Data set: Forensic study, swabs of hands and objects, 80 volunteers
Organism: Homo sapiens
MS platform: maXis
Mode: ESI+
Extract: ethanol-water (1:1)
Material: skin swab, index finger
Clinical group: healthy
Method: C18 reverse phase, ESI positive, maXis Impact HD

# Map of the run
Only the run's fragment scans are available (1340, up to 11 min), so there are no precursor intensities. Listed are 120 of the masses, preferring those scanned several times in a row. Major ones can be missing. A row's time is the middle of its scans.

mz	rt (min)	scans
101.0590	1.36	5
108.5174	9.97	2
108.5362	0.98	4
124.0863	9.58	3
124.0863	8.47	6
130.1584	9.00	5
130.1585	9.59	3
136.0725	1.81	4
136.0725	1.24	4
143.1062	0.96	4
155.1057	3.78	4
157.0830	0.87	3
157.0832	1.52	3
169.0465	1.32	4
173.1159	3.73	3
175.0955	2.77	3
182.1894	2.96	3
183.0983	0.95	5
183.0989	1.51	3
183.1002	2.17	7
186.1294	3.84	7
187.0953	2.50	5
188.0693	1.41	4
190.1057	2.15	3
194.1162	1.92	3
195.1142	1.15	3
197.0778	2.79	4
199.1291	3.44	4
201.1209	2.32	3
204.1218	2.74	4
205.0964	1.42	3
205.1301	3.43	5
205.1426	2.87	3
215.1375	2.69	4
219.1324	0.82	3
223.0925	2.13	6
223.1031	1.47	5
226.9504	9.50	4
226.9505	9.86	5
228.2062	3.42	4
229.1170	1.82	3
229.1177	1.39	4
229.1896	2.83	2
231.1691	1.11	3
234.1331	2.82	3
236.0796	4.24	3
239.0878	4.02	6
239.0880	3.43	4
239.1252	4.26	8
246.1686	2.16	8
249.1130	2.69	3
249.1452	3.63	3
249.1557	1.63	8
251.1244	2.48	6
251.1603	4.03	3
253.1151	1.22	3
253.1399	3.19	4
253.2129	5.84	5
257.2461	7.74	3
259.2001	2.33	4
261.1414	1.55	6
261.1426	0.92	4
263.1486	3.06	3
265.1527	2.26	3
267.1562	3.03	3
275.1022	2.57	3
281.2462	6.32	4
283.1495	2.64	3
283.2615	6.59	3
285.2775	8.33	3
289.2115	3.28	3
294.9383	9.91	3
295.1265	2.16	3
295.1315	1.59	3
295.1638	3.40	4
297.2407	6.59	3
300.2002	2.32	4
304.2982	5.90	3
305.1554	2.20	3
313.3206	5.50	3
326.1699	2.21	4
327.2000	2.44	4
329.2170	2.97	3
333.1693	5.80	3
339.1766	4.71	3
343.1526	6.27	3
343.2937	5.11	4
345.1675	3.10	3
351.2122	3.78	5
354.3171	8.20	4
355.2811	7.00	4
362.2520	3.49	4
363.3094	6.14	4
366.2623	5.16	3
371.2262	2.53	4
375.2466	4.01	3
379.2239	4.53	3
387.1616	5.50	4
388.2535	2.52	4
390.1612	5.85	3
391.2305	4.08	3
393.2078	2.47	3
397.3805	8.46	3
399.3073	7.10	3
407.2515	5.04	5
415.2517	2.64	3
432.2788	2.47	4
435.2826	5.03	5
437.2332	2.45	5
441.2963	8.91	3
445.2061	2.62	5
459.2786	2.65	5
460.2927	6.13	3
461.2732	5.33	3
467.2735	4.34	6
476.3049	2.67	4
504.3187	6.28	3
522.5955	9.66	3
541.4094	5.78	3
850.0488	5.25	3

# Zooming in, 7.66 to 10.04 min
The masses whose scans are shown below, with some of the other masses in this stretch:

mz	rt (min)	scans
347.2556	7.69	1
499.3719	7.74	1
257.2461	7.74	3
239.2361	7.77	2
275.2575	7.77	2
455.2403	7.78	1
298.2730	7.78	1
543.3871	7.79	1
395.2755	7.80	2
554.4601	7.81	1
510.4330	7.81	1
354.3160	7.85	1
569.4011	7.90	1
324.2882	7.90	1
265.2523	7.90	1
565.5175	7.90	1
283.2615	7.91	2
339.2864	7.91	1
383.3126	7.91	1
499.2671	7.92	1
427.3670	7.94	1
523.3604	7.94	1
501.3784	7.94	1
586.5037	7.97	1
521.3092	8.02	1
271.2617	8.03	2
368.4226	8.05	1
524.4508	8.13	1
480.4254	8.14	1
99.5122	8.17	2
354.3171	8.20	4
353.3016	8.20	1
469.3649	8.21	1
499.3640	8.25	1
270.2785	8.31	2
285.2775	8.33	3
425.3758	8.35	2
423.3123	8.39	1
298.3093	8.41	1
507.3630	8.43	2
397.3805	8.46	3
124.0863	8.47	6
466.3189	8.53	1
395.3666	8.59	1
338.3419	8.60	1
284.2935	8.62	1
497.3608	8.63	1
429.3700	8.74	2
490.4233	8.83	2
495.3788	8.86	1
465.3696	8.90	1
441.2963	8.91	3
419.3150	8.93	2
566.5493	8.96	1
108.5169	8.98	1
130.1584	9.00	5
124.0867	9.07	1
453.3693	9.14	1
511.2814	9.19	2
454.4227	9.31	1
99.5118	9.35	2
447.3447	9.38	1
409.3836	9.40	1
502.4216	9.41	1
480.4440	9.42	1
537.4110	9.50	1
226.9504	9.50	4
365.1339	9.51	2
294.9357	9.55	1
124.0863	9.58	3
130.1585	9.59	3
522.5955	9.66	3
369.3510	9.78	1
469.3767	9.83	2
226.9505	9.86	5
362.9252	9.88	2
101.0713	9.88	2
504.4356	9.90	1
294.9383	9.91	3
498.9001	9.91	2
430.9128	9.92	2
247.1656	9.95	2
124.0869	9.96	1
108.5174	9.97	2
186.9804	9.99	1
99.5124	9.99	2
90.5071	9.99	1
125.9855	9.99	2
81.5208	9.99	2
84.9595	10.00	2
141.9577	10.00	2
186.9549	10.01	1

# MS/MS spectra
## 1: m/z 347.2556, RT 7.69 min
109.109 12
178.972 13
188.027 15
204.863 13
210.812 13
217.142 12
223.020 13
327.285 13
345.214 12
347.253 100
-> Tentative composition C20H36NaO3+. Another ion of the same compound would help confirm this.

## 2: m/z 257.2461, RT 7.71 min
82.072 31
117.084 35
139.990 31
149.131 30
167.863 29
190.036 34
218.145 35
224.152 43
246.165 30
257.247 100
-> Composition C16H33O2+; not identified further. This scan alone may not settle the call. Much of the strong signal is not assigned to this ion.

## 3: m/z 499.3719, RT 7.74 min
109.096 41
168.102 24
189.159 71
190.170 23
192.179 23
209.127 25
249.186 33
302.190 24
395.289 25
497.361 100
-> By mass alone: 168.102 C9H14NO2+. Formula: undetermined. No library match.

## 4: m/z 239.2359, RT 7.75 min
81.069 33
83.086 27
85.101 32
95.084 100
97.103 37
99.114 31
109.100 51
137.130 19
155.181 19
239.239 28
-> Composition C16H31O+; not identified further. Estimated probability 0.99.
Peak assignments: 81.069 = C6H9+; 83.086 = C6H11+; 85.101 = C6H13+; 95.084 = C7H11+; 109.100 = C8H13+; 239.239 = precursor

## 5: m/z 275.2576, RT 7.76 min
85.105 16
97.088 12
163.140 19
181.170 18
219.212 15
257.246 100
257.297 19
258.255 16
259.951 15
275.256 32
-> Tentative composition C16H35O3+. Much of the strong signal is not assigned to this ion.

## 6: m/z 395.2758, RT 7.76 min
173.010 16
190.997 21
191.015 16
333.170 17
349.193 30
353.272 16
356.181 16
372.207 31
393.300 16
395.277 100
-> Composition C21H40NaO5+; not identified further. Another ion of the same compound would help confirm this. Much of the strong signal is not assigned to this ion.

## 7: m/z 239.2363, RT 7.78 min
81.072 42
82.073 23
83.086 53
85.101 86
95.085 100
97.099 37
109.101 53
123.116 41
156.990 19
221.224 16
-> Formula candidates: C16H31O+, score 0.90. Under C16H31O+: fragment formulas: 221.224 C16H29+, 123.116 C9H15+, 109.101 C8H13+, 95.085 C7H11+, 85.101 C6H13+, 83.086 C6H11+. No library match.

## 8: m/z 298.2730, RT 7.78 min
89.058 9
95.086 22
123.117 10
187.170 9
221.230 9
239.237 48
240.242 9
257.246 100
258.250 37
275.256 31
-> Tentative composition C18H36NO2+. This scan alone may not settle the call. Estimated probability 0.86.
Peak assignments: 95.086 = C7H11+; 123.117 = C9H15+; 239.237 = C16H31O+; 257.246 = C16H33O2+

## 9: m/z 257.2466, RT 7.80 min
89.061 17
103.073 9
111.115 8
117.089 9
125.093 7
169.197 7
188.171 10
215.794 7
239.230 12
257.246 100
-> Tentative composition C16H33O2+.

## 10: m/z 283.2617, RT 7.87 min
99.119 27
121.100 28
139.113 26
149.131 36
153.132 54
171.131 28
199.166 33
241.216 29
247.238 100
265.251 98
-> Composition C18H35O2+; not identified further. Much of the strong signal is not assigned to this ion.

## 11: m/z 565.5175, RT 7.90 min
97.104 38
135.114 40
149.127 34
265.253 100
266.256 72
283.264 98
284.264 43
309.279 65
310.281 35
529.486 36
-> Tentative composition C36H69O4+. Another ion of the same compound would help confirm this. Much of the strong signal is not assigned to this ion.

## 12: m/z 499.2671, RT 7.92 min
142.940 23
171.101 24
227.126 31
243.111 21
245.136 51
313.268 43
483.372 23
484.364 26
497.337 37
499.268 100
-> Formula: undetermined. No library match.

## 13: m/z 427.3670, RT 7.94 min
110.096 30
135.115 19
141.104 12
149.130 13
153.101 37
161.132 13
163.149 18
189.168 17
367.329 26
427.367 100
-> By mass alone: 161.132 C12H17+, 110.096 C7H12N+. Formula: undetermined. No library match.

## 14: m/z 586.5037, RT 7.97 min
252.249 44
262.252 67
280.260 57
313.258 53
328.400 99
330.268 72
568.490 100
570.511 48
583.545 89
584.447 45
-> Tentative composition C34H68NO6+. Much of the strong signal is not assigned to this ion.

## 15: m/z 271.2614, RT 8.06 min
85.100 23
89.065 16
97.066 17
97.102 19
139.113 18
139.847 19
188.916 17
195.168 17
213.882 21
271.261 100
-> Tentative composition C17H35O2+.

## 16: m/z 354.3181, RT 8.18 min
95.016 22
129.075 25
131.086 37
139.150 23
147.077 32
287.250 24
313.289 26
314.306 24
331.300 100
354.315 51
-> By mass alone: 131.086 C10H11+. Formula: undetermined. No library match.

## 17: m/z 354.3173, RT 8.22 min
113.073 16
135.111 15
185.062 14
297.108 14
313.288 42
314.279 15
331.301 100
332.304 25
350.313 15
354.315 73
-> Formula: undetermined. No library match.

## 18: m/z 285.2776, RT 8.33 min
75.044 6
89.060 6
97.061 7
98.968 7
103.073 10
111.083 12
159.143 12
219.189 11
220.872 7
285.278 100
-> Composition C18H37O2+; not identified further.

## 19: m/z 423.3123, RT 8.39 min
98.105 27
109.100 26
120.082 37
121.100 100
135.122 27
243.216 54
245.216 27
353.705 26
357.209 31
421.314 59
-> By mass alone: 109.100 C8H13+. Formula: undetermined. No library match.

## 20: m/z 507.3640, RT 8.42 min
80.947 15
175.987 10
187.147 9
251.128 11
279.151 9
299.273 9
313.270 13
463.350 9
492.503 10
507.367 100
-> Tentative composition C28H52NaO6+. The call may need more than this one scan.

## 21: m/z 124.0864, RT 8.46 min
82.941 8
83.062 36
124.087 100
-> Tentative composition C6H10N3+. This scan alone may not settle the call.

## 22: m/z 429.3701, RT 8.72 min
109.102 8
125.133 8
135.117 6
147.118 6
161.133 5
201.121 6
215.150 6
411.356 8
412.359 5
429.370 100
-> Tentative composition C29H49O2+.

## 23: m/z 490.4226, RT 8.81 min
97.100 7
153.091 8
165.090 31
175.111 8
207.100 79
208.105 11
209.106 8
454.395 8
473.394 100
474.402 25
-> [M+NH4]+ of C31H52O3; probably alpha-TOCHOPHERYL ACETATE, CC(=O)Oc1c(C)c(C)c2c(c1C)CCC(C)(CCCC(C)CCCC(C)CCCC(C)C)O2 or a near isomer. Estimated probability 0.74.
Peak assignments: 97.100 = C7H13+; 153.091 = C9H13O2+; 165.090 = C10H13O2+; 175.111 = C12H15O+; 207.100 = C12H15O3+; 473.394 = C31H53O3+; 474.402 = C31H54O3+•

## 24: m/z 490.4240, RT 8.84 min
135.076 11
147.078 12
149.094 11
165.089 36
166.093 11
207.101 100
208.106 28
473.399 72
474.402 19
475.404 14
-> Neutral losses: NH3 to 473.399. Formula: undetermined. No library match.

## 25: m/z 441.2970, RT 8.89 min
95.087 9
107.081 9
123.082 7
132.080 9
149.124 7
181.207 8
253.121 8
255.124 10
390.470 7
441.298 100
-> Tentative composition C26H42NaO4+. Another ion of the same compound would help confirm this.

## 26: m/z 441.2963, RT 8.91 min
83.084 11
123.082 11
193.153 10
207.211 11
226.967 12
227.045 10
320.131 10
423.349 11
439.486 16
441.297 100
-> Composition C26H42NaO4+; not identified further. Another ion of the same compound would help confirm this.

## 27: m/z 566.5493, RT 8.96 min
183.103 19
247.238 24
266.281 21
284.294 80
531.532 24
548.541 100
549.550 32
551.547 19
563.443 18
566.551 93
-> Probably Cer 36:1;O2, C36H71NO3, as [M+H]+.

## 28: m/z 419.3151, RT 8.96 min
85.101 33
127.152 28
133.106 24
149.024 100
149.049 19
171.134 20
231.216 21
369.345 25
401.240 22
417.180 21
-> Composition C26H43O4+; not identified further. Much of the strong signal is not assigned to this ion.

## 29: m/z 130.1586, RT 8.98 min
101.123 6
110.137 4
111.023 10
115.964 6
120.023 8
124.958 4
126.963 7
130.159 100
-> Tentative composition C8H20N+.

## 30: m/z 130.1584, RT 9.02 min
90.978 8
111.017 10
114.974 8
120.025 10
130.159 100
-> Tentative composition C8H20N+.

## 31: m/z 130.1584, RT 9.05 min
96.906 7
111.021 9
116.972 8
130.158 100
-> Tentative composition C8H20N+.

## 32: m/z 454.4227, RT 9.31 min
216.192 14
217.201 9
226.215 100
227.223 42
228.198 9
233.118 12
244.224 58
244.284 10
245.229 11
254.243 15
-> Tentative composition C28H56NO3+. Estimated probability 0.86.
Peak assignments: 226.215 = C14H28NO+

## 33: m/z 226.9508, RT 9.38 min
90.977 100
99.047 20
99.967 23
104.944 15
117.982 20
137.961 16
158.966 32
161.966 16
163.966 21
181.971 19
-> Reads as salt cluster ion. This scan alone may not settle the call. Estimated probability 0.77.

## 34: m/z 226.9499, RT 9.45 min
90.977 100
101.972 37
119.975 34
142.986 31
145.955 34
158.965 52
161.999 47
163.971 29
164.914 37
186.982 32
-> Reads as salt cluster ion. This scan alone may not settle the call. Estimated probability 0.71.

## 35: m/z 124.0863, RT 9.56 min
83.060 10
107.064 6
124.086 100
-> Tentative composition C6H10N3+. This scan alone may not settle the call. Estimated probability 0.86.
Peak assignments: 83.060 = C4H7N2+; 124.086 = precursor

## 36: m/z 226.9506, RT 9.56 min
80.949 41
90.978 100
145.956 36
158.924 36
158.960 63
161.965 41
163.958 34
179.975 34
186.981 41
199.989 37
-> Reads as salt cluster ion. This scan alone may not settle the call. Estimated probability 0.78.

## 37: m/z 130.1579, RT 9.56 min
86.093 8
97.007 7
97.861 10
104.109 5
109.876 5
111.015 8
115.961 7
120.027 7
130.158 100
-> Tentative composition C8H20N+. This scan alone may not settle the call.

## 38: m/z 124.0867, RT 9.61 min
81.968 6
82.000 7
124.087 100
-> Tentative composition C6H10N3+. This scan alone may not settle the call.

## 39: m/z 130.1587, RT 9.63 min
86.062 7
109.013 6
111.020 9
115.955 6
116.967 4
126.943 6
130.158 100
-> Tentative composition C8H20N+.

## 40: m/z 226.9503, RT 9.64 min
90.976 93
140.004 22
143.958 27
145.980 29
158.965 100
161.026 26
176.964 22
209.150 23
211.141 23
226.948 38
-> Reads as salt cluster ion. This scan alone may not settle the call. Estimated probability 0.77.

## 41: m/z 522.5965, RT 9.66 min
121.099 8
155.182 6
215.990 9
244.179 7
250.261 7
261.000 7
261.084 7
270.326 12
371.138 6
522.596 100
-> Tentative composition C36H76N+.

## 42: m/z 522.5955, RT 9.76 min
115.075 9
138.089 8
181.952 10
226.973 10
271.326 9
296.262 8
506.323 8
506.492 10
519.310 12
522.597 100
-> Tentative composition C36H76N+.

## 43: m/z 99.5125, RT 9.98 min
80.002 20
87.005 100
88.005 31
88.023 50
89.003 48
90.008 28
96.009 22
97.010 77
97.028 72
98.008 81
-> Formula: undetermined. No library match.

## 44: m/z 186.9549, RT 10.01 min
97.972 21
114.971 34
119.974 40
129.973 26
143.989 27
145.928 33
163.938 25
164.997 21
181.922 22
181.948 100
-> Formula: undetermined. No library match.

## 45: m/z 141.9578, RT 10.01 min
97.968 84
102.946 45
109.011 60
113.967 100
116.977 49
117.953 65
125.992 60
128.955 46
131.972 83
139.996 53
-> Neutral losses: CO2 to 97.968. Formula: undetermined. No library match.

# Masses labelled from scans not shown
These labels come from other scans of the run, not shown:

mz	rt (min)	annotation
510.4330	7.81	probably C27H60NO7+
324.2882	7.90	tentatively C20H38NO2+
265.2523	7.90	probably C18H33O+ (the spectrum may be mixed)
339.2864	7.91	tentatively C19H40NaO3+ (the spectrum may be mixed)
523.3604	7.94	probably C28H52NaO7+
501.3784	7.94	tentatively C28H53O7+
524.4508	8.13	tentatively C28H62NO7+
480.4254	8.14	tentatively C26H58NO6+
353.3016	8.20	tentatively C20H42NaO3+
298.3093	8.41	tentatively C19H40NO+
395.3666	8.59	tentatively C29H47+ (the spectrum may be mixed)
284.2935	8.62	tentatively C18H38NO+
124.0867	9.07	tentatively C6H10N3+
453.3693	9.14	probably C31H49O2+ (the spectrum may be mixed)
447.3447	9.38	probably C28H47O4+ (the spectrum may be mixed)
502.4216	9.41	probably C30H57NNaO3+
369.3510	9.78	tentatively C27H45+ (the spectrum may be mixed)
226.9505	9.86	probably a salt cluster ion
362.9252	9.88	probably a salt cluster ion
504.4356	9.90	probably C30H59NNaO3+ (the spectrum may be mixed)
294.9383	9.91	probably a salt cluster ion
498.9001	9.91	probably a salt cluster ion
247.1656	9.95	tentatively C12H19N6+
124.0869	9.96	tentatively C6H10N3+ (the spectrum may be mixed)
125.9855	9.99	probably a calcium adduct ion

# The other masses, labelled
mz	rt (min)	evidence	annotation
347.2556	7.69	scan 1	tentatively C20H36NaO3+
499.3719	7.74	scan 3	not assigned
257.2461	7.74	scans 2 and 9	probably C16H33O2+ (the spectrum may be mixed)
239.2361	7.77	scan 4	C16H31O+
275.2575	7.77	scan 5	tentatively C16H35O3+ (the spectrum may be mixed)
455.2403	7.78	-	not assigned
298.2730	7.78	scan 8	tentatively C18H36NO2+
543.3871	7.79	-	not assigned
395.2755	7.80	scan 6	probably C21H40NaO5+ (the spectrum may be mixed)
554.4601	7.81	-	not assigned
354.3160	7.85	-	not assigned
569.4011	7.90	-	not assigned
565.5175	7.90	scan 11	tentatively C36H69O4+ (the spectrum may be mixed)
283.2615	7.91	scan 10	probably C18H35O2+ (the spectrum may be mixed)
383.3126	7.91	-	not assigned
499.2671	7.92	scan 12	not assigned
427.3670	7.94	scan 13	not assigned
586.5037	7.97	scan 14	tentatively C34H68NO6+ (the spectrum may be mixed)
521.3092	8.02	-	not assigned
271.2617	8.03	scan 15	tentatively C17H35O2+
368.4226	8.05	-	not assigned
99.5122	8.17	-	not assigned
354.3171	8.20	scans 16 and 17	not assigned
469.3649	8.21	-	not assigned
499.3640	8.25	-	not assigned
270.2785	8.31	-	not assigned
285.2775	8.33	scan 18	probably C18H37O2+
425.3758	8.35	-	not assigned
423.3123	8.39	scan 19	not assigned
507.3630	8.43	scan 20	tentatively C28H52NaO6+
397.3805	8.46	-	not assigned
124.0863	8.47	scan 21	tentatively C6H10N3+
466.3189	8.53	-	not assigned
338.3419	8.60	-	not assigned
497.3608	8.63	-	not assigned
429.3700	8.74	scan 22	tentatively C29H49O2+
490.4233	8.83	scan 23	likely alpha-TOCHOPHERYL ACETATE or an isomer, C31H52O3 [M+NH4]+
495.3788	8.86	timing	probably [M+Na]+ of the molecule that gives 490.4233 (likely alpha-TOCHOPHERYL ACETATE or an isomer)
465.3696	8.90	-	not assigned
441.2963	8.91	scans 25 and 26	tentatively C26H42NaO4+
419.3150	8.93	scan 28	probably C26H43O4+ (the spectrum may be mixed)
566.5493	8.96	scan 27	likely Cer 36:1;O2, C36H71NO3 [M+H]+
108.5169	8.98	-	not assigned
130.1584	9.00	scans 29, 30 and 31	tentatively C8H20N+
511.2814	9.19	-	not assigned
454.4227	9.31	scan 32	tentatively C28H56NO3+
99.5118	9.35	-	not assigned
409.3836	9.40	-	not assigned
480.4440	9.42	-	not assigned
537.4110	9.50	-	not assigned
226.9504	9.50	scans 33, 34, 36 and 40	probably a salt cluster ion
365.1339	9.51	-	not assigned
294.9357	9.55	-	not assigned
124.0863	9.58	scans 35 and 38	tentatively C6H10N3+
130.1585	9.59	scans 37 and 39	tentatively C8H20N+
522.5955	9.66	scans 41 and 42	tentatively C36H76N+
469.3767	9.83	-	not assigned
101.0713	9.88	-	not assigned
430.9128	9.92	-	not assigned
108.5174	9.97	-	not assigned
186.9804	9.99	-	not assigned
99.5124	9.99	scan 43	not assigned
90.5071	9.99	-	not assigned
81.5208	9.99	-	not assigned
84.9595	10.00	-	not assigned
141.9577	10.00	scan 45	not assigned
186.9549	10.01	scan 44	not assigned

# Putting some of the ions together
- At 8.83 min, 2 masses probably come from one molecule, likely alpha-TOCHOPHERYL ACETATE or an isomer (C31H52O3): 490.4233 [M+NH4]+ and 495.3788 [M+Na]+.